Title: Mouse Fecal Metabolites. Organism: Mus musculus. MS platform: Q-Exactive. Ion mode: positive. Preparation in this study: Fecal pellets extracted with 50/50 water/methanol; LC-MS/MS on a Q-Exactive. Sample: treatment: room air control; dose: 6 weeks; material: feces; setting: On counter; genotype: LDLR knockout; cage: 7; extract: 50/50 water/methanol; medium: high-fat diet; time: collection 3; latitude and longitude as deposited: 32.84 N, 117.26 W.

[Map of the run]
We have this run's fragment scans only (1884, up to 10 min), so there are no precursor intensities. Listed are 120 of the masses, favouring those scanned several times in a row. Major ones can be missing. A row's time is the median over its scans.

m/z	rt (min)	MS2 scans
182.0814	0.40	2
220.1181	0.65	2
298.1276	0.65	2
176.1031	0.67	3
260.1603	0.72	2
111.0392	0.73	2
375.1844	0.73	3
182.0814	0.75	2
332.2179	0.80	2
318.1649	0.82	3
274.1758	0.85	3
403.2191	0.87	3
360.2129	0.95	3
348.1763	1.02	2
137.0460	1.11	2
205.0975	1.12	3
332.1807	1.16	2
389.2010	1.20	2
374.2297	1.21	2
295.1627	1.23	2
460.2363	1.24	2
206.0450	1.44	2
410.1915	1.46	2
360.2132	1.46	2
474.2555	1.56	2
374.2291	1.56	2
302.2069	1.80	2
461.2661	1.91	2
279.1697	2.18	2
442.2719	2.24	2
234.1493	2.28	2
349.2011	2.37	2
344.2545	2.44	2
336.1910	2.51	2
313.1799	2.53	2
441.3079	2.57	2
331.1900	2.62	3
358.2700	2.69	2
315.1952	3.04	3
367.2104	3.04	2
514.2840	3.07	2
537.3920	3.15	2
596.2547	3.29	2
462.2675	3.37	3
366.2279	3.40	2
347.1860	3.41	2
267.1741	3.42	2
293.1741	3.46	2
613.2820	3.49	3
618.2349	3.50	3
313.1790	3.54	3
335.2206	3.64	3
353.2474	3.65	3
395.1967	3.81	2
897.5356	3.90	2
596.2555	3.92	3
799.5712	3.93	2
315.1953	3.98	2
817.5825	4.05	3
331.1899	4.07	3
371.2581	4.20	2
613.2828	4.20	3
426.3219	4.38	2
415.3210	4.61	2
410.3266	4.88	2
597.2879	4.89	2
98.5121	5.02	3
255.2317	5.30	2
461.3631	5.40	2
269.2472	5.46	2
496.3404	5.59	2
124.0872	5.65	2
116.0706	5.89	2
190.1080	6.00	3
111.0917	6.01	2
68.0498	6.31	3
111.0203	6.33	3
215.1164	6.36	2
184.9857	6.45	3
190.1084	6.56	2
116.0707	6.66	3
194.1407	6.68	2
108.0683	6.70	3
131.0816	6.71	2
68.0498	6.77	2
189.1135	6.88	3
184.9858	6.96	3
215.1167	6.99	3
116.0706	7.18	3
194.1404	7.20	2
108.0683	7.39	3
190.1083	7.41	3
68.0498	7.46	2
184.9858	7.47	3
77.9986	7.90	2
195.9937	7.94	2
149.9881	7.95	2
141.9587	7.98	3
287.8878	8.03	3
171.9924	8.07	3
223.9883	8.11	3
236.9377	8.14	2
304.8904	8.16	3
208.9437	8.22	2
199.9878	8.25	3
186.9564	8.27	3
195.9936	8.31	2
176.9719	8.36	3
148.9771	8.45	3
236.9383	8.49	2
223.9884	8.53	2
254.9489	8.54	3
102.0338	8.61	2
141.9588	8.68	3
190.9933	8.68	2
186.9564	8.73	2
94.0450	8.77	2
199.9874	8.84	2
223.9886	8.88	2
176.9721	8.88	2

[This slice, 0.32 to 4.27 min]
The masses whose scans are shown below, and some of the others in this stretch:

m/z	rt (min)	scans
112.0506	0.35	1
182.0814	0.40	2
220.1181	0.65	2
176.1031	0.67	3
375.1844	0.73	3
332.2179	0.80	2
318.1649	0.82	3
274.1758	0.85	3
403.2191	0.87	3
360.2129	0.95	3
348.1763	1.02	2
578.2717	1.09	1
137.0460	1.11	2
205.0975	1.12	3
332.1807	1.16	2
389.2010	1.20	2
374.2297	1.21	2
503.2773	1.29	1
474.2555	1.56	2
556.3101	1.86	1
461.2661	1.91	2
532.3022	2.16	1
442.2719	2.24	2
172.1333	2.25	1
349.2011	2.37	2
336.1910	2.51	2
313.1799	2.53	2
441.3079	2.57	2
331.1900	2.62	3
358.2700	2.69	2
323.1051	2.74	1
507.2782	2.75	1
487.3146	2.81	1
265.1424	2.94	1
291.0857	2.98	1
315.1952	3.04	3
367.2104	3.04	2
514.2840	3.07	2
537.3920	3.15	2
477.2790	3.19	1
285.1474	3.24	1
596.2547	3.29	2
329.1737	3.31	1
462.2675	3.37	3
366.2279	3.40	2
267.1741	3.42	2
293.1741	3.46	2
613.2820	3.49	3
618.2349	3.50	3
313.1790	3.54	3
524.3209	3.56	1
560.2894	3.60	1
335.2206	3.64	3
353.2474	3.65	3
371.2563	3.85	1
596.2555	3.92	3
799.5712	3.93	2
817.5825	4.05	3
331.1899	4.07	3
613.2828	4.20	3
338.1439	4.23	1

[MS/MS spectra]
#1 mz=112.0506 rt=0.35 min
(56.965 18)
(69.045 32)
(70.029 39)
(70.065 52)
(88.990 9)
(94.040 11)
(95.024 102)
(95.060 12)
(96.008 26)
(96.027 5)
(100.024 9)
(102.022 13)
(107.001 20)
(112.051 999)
Ion C4H6N3O+, likely [M+H]+ of C4H5N3O; structure open. Confidence 0.99. Class: Diazines.
Structure candidates for C4H5N3O [M+H]+, most likely first: Cytosine, N=c1ccnc(O)[nH]1 0.38; Isocytosine, Nc1nc(=O)cc[nH]1 0.13; 1,3-dihydro-1,3,5-triazepin-2-one, O=C1NC=CN=CN1 0.05; none of these 0.44
Peak formulas, by exact mass: 69.045 C3H5N2+ (loss of HNCO); 70.029 C3H4NO+ (loss of CH2N2); 94.040 C4H4N3+ (loss of H2O); 95.024 C4H3N2O+ (loss of NH3); 112.051 C4H6N3O+ precursor

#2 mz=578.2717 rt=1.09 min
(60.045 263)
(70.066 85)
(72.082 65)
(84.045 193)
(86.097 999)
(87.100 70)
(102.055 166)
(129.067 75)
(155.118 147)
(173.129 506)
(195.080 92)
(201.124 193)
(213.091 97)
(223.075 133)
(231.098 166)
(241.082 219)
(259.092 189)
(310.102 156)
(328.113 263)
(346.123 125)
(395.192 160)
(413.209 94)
Ion C23H40N5O12+, likely [M+H]+ of C23H39N5O12; structure open. Confidence 0.89.
Structure candidates for C23H39N5O12 [M+H]+, most likely first: CCC(C)C(NC(=O)C(CO)NC(=O)C(CCC(=O)O)NC(=O)C(N)CCC(=O)O)C(=O)NC(C(=O)O)C(C)O (in silico) 0.10; none of these 0.90
Peak formulas, by exact mass: 60.045 C2H6NO+; 70.066 C4H8N+; 72.082 C4H10N+; 84.045 C4H6NO+; 86.097 C5H12N+; 102.055 C4H8NO2+; 155.118 C8H15N2O+; 173.129 C8H17N2O2+; 201.124 C9H17N2O3+; 213.091 C14H13O2+; 223.075 C15H11O2+; 231.098 C9H15N2O5+; 241.082 C10H13N2O5+; 259.092 C10H15N2O6+; 310.102 C13H16N3O6+; 328.113 C13H18N3O7+; 346.123 C13H20N3O8+

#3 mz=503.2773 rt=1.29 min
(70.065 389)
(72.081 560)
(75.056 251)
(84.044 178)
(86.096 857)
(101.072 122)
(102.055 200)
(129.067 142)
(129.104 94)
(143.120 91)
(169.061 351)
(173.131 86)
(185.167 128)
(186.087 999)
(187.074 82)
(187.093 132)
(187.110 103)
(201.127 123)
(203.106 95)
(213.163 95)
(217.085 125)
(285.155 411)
Small ions: 102.055 C4H8NO2+, 86.096 C5H12N+, 84.044 C4H6NO+, 75.056 C2H7N2O+, 72.081 C4H10N+, 70.065 C4H8N+. No formula scored well. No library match.

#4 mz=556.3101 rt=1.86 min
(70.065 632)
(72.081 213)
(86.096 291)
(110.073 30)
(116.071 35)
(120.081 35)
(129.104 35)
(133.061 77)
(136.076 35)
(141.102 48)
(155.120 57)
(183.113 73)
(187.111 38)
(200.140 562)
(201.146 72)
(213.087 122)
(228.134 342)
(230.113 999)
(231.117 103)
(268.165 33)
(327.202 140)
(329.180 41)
Ion C24H42N7O8+, likely [M+H]+ of C24H41N7O8; structure open. Confidence 0.96.
Structure candidates for C24H41N7O8 [M+H]+, most likely first: CCC(C)C(NC(=O)C(N)CC(N)=O)C(=O)NC(C(=O)N1CCCC1C(=O)NC(CC(N)=O)C(=O)O)C(C)C (in silico) 0.12; CC(C)CC(NC(=O)C(N)CC(N)=O)C(=O)NC(C(=O)N1CCCC1C(=O)NC(CC(N)=O)C(=O)O)C(C)C (in silico) 0.03; none of these 0.85
Peak formulas, by exact mass: 70.065 C4H8N+; 72.081 C4H10N+; 86.096 C5H12N+; 133.061 C4H9N2O3+; 141.102 C7H13N2O+; 183.113 C9H15N2O2+; 200.140 C9H18N3O2+; 213.087 C9H13N2O4+; 228.134 C10H18N3O3+; 230.113 C9H16N3O4+

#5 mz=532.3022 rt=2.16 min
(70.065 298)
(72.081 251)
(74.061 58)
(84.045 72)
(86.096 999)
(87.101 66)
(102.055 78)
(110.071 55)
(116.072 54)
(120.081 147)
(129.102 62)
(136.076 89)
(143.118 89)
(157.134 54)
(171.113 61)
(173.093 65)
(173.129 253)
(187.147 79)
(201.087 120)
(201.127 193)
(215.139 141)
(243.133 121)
Small ions: 157.134 C8H17N2O+, 120.081 C8H10N+, 102.055 C4H8NO2+, 86.096 C5H12N+, 84.045 C4H6NO+, 74.061 C3H8NO+, 72.081 C4H10N+, 70.065 C4H8N+. Tentative formulas, best first: C28H42N3O7+, score 0.13. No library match.

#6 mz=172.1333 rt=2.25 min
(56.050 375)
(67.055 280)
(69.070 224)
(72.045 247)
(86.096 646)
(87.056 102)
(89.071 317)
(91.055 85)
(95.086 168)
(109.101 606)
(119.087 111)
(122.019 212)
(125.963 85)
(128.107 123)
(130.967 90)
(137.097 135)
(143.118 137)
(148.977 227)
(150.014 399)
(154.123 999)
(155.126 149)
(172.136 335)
Ion C9H18NO2+, likely [M+H]+ of C9H17NO2; structure open. Confidence 0.78.
Structure candidates for C9H17NO2 [M+H]+, most likely first: gabapentin, NCC1(CC(=O)O)CCCCC1 0.34; none of these 0.66
Peak formulas, by exact mass: 56.050 C3H6N+; 67.055 C5H7+; 69.070 C5H9+; 72.045 C3H6NO+; 86.096 C5H12N+ (loss of C4H6O2); 91.055 C7H7+; 95.086 C7H11+ (loss of C2H7NO2); 109.101 C8H13+ (loss of CH5NO2); 128.107 C7H14NO+ (loss of C2H4O); 137.097 C9H13O+ (loss of H2O + NH3); 154.123 C9H16NO+ (loss of H2O)

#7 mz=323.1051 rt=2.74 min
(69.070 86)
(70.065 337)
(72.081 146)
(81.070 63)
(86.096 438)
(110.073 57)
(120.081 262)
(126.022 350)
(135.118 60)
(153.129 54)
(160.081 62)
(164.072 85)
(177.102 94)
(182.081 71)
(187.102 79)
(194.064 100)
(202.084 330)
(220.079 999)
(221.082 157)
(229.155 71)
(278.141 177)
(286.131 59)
Small ions: 120.081 C8H10N+, 86.096 C5H12N+, 81.070 C6H9+, 72.081 C4H10N+, 70.065 C4H8N+, 69.070 C5H9+. No formula scored well. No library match.

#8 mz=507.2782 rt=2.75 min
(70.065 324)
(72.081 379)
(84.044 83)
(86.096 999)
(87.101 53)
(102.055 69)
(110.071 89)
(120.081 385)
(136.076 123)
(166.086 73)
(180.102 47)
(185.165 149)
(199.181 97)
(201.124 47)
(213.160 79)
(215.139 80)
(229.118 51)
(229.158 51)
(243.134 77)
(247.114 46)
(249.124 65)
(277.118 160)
Ion C25H39N4O7+, likely [M+H]+ of C25H38N4O7; structure open. Confidence 0.98.
Peak formulas, by exact mass: 70.065 C4H8N+; 72.081 C4H10N+; 84.044 C4H6NO+; 86.096 C5H12N+; 102.055 C4H8NO2+; 110.071 C5H8N3+; 120.081 C8H10N+; 136.076 C8H10NO+; 166.086 C9H12NO2+; 180.102 C10H14NO2+; 185.165 C10H21N2O+; 199.181 C11H23N2O+; 201.124 C9H17N2O3+; 213.160 C11H21N2O2+; 215.139 C10H19N2O3+; 229.118 C10H17N2O4+; 229.158 C16H21O+; 243.134 C11H19N2O4+; 249.124 C13H17N2O3+; 277.118 C14H17N2O4+

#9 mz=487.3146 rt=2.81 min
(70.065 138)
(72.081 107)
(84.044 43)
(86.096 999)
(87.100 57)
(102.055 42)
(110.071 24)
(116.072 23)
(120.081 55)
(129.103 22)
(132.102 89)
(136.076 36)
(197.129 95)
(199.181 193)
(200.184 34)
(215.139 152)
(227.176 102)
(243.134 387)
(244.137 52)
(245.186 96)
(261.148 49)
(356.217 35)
Ion C23H43N4O7+, likely [M+H]+ of C23H42N4O7; structure open. Confidence 0.95.
Peak formulas, by exact mass: 70.065 C4H8N+; 72.081 C4H10N+; 84.044 C4H6NO+; 86.096 C5H12N+; 102.055 C4H8NO2+; 120.081 C8H10N+; 132.102 C6H14NO2+; 197.129 C10H17N2O2+; 199.181 C11H23N2O+; 215.139 C10H19N2O3+; 227.176 C12H23N2O2+; 243.134 C11H19N2O4+; 245.186 C12H25N2O3+; 261.148 C16H21O3+

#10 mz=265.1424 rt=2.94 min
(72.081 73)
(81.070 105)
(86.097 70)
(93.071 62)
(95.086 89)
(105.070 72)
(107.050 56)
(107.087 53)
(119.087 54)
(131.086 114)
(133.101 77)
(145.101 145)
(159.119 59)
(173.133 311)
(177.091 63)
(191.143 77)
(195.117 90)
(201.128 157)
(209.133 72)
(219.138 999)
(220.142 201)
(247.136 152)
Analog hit: Gibberellin A12 | C=C1CC23CC1CCC2C1(C)CCCC(C)(C(=O)O)C1C3C(=O)O | [M+H]+ | delta -68.0626 | -C5H8. 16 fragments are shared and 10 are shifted. Likely C15H20O4, observed as [M+H]+. Treat the relationship as a lead only.
Peak formulas, by exact mass: 81.070 C6H9+; 93.071 C7H9+; 95.086 C7H11+; 105.070 C8H9+; 107.087 C8H11+; 131.086 C10H11+; 133.101 C10H13+; 145.101 C11H13+; 173.133 C13H17+ (loss of C2H4O4); 191.143 C13H19O+ (loss of C2H2O3); 201.128 C14H17O+ (loss of CH2O2 + H2O); 219.138 C14H19O2+ (loss of CH2O2)

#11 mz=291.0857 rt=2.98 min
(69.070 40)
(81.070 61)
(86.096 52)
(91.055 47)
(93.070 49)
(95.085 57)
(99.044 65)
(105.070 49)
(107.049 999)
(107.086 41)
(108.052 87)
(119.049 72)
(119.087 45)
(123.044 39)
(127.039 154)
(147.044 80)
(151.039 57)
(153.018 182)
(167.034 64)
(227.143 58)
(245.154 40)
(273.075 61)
Ion C15H15O6+, likely [M+H]+ of C15H14O6; structure open. Confidence 1.00.
Structure candidates for C15H14O6 [M+H]+, most likely first: Nubigenol, O=C(c1c(O)cc(O)cc1O)C(O)Cc1ccc(O)cc1 0.46; none of these 0.54
Peak formulas, by exact mass: 81.070 C6H9+; 91.055 C7H7+; 93.070 C7H9+; 95.085 C7H11+; 99.044 C5H7O2+; 105.070 C8H9+; 107.049 C7H7O+; 107.086 C8H11+; 119.049 C8H7O+; 127.039 C6H7O3+; 147.044 C9H7O2+; 151.039 C8H7O3+; 153.018 C7H5O4+; 167.034 C8H7O4+; 273.075 C15H13O5+ (loss of H2O)

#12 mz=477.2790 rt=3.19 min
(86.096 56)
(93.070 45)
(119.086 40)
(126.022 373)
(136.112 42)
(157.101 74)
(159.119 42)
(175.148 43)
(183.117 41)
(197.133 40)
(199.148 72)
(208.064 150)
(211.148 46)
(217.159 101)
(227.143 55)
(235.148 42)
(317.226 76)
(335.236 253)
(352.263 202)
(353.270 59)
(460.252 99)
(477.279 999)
Precursor ion composition C26H41N2O4S+; no structure assigned.
Peak formulas, by exact mass: 86.096 C5H12N+; 93.070 C7H9+; 119.086 C9H11+; 126.022 C2H8NO3S+; 136.112 C9H14N+; 157.101 C12H13+; 175.148 C13H19+; 183.117 C14H15+; 197.133 C15H17+; 199.148 C15H19+; 208.064 C7H14NO4S+; 211.148 C16H19+; 217.159 C15H21O+; 227.143 C16H19O+; 352.263 C24H34NO+; 353.270 C21H37O4+; 460.252 C26H38NO4S+ (loss of NH3); 477.279 C26H41N2O4S+ precursor

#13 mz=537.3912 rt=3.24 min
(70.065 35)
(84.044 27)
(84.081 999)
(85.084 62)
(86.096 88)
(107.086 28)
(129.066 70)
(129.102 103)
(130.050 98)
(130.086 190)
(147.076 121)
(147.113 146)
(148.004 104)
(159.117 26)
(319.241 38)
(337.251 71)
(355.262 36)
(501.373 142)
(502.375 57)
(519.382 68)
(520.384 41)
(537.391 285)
Ion C30H53N2O6+, likely [M+H]+ of C30H52N2O6; structure open. Confidence 0.77. Class: Steroids and steroid derivatives.
Peak formulas, by exact mass: 84.081 C5H10N+; 86.096 C5H12N+; 129.066 C5H9N2O2+; 129.102 C6H13N2O+; 130.050 C5H8NO3+; 130.086 C6H12NO2+; 147.076 C5H11N2O3+; 147.113 C6H15N2O2+; 519.382 C30H51N2O5+ (loss of H2O); 537.391 C30H53N2O6+ precursor

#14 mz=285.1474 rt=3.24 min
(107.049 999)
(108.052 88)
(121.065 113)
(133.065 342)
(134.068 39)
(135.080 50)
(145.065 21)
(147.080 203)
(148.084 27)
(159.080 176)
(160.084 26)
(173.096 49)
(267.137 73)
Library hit: Enterodiol; C18H22O4; [M+H-H2O]+; OCC(Cc1cccc(O)c1)C(CO)Cc1cccc(O)c1. Compound class: Dibenzylbutane lignans.
Peak formulas, by exact mass: 107.049 C7H7O+ (piece *Cc1cccc(O)c1); 121.065 C8H9O+; 133.065 C9H9O+; 135.080 C9H11O+; 145.065 C10H9O+; 147.080 C10H11O+; 159.080 C11H11O+; 173.096 C12H13O+; 267.137 C18H19O2+ (loss of H2O)

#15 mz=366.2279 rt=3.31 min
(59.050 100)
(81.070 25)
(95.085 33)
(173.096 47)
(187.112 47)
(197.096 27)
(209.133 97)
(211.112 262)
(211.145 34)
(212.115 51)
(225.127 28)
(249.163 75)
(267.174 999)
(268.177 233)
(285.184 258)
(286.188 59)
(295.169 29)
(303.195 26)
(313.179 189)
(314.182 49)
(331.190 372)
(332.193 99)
Ion C20H32NO5+, likely [M+NH4]+ of C20H28O5; structure open. Confidence 0.95. Class: Prenol lipids.
Peak formulas, by exact mass: 59.050 C3H7O+; 173.096 C12H13O+; 187.112 C13H15O+; 249.163 C19H21+; 267.174 C19H23O+; 285.184 C19H25O2+; 313.179 C20H25O3+ (loss of 2 H2O + NH3); 331.190 C20H27O4+ (loss of H2O + NH3)

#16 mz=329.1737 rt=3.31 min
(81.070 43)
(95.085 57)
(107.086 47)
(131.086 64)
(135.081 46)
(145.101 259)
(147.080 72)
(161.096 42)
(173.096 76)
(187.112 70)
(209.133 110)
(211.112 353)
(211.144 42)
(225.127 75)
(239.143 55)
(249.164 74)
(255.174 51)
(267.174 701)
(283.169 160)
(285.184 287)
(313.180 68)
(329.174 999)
Composition C20H25O4+; not identified further. Confidence 0.98.
Peak formulas, by exact mass: 81.070 C6H9+; 95.085 C7H11+; 107.086 C8H11+; 131.086 C10H11+; 135.081 C9H11O+; 145.101 C11H13+; 147.080 C10H11O+; 161.096 C11H13O+; 173.096 C12H13O+; 187.112 C13H15O+; 209.133 C16H17+; 211.112 C15H15O+; 225.127 C16H17O+; 239.143 C17H19O+ (loss of C3H6O3); 249.164 C19H21+ (loss of CH4O4); 255.174 C18H23O+ (loss of C2H2O3); 267.174 C19H23O+ (loss of CH2O3); 283.169 C19H23O2+ (loss of CH2O2); 285.184 C19H25O2+ (loss of CO2); 329.174 C20H25O4+ precursor

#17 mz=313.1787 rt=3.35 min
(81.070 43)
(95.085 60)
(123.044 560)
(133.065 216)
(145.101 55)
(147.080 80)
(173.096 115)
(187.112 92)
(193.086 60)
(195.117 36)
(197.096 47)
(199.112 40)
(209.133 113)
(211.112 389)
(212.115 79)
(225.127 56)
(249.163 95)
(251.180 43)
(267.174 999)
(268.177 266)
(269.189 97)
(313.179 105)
Composition C20H25O3+; not identified further. Confidence 1.00.
Peak formulas, by exact mass: 81.070 C6H9+; 95.085 C7H11+; 123.044 C7H7O2+; 133.065 C9H9O+; 145.101 C11H13+; 147.080 C10H11O+; 173.096 C12H13O+; 187.112 C13H15O+; 193.086 C11H13O3+; 197.096 C14H13O+; 199.112 C14H15O+; 209.133 C16H17+; 211.112 C15H15O+; 225.127 C16H17O+ (loss of C4H8O2); 249.163 C19H21+ (loss of CH2O2 + H2O); 251.180 C19H23+ (loss of CH2O3); 267.174 C19H23O+ (loss of CH2O2); 269.189 C19H25O+ (loss of CO2); 313.179 C20H25O3+ precursor

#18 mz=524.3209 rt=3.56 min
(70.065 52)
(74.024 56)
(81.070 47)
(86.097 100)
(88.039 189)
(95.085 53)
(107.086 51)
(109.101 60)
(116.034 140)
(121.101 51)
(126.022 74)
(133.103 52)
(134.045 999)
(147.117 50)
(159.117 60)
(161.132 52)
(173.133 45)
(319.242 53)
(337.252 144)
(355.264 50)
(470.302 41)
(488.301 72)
Composition C28H46NO8+; not identified further. Confidence 1.00. Class: Steroids and steroid derivatives.
Peak formulas, by exact mass: 70.065 C4H8N+; 74.024 C2H4NO2+; 81.070 C6H9+; 86.097 C5H12N+; 88.039 C3H6NO2+; 95.085 C7H11+; 107.086 C8H11+; 109.101 C8H13+; 116.034 C4H6NO3+; 121.101 C9H13+; 134.045 C4H8NO4+; 147.117 C11H15+; 159.117 C12H15+; 161.132 C12H17+; 173.133 C13H17+; 355.264 C24H35O2+; 488.301 C28H42NO6+ (loss of 2 H2O)

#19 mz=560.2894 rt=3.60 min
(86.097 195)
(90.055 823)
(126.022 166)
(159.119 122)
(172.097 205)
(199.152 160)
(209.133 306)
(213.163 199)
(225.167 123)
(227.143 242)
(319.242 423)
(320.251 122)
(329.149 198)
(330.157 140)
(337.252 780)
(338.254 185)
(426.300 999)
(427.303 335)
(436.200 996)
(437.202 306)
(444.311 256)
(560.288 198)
Ion C27H46NO9S+, likely [M+H]+ of C27H45NO9S; structure open. Confidence 0.97. Class: Steroids and steroid derivatives.
Peak formulas, by exact mass: 86.097 C5H12N+; 90.055 C3H8NO2+; 126.022 C2H8NO3S+; 172.097 C8H14NO3+; 199.152 C12H23S+; 209.133 C16H17+; 213.163 C16H21+; 225.167 C14H25S+; 227.143 C16H19O+; 319.242 C24H31+; 320.251 C24H32+•; 337.252 C24H33O+; 426.300 C24H42O6+•; 436.200 C19H34NO8S+; 560.288 C27H46NO9S+ precursor

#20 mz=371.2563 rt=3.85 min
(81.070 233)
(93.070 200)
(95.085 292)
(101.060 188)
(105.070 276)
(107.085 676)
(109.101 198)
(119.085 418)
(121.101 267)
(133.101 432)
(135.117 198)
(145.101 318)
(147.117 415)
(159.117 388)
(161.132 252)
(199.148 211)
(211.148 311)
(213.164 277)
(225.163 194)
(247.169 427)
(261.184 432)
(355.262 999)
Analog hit: 6a,12a-Dihydroxylithocholic acid | CC(CCC(=O)O)C1CCC2C3CC(O)C4CC(O)CCC4(C)C3CC(O)C12C | [M+H-2H2O]+ | delta -2.0157 | -H2. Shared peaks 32, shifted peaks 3. Ion formula C24H35O3+. Treat the relationship as a lead only.
Peak formulas, by exact mass: 93.070 C7H9+; 95.085 C7H11+; 105.070 C8H9+; 107.085 C8H11+; 109.101 C8H13+; 119.085 C9H11+; 121.101 C9H13+; 133.101 C10H13+; 135.117 C10H15+; 145.101 C11H13+; 147.117 C11H15+; 159.117 C12H15+; 161.132 C12H17+; 199.148 C15H19+; 211.148 C16H19+; 213.164 C16H21+; 225.163 C17H21+; 247.169 C16H23O2+; 261.184 C17H25O2+

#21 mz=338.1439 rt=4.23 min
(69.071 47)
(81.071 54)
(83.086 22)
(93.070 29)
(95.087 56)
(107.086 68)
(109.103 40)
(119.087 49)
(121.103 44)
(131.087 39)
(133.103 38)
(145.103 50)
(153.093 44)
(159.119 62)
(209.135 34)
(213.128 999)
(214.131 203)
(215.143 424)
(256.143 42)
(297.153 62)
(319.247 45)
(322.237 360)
Best ion formula, uncertain: C12H21N5NaO5+. This spectrum alone may not be enough to confirm it. Much of the strong signal is not assigned to this ion.

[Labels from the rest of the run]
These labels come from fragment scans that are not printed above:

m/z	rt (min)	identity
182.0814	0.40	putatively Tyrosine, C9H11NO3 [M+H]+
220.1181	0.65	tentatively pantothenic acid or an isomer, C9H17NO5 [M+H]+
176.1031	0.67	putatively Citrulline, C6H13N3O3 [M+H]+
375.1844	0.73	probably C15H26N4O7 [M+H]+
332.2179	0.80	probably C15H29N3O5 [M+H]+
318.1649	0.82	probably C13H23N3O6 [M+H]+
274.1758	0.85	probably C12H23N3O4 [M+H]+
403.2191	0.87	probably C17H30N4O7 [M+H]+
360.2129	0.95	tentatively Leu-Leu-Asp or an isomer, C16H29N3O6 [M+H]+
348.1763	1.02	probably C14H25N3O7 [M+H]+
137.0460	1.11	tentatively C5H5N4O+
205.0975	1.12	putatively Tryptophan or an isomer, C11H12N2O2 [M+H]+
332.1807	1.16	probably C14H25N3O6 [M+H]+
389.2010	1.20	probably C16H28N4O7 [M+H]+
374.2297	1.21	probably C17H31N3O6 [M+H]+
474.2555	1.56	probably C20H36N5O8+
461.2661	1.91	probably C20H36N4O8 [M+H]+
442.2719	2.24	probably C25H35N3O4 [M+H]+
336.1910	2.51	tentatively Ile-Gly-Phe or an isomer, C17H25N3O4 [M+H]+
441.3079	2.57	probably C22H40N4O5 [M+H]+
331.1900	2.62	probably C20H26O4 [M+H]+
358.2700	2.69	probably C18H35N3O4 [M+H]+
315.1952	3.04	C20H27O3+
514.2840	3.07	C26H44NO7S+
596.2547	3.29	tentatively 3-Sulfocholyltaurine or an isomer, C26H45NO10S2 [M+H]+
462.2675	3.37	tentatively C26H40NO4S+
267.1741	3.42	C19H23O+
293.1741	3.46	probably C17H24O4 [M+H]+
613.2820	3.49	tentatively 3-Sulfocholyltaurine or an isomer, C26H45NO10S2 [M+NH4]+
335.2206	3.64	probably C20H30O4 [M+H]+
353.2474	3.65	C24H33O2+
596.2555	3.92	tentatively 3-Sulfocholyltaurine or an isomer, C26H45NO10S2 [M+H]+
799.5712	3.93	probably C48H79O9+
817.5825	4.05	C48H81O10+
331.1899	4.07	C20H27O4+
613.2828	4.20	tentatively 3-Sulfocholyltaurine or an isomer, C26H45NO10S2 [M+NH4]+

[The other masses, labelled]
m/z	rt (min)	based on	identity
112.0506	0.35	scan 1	probably C4H5N3O [M+H]+
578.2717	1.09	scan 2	probably C23H39N5O12 [M+H]+
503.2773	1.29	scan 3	unassigned
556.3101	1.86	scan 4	probably C24H41N7O8 [M+H]+
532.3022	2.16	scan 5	unassigned
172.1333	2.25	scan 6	probably C9H17NO2 [M+H]+
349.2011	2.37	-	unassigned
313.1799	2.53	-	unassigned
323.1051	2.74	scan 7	unassigned
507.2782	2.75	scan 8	probably C25H38N4O7 [M+H]+
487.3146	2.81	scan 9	probably C23H42N4O7 [M+H]+
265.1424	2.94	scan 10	probably C15H20O4 [M+H]+
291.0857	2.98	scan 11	probably C15H14O6 [M+H]+
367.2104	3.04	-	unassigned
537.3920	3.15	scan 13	probably C30H52N2O6 [M+H]+
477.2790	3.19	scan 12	C26H41N2O4S+
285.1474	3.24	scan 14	putatively Enterodiol, C18H22O4 [M+H-H2O]+
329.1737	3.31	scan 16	C20H25O4+
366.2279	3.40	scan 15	probably C20H28O5 [M+NH4]+
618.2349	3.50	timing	probably [M+Na]+ of the molecule that gives 613.2820 (tentatively 3-Sulfocholyltaurine or an isomer)
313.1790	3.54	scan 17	C20H25O3+
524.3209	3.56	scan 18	C28H46NO8+
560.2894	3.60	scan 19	probably C27H45NO9S [M+H]+
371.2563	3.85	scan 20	C24H35O3+
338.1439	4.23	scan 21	tentatively C12H21N5NaO5+ (the spectrum may be mixed)

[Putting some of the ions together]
- At 3.49 min, 2 masses probably come from one molecule, tentatively 3-Sulfocholyltaurine or an isomer (C26H45NO10S2): 613.2820 [M+NH4]+ and 618.2349 [M+Na]+.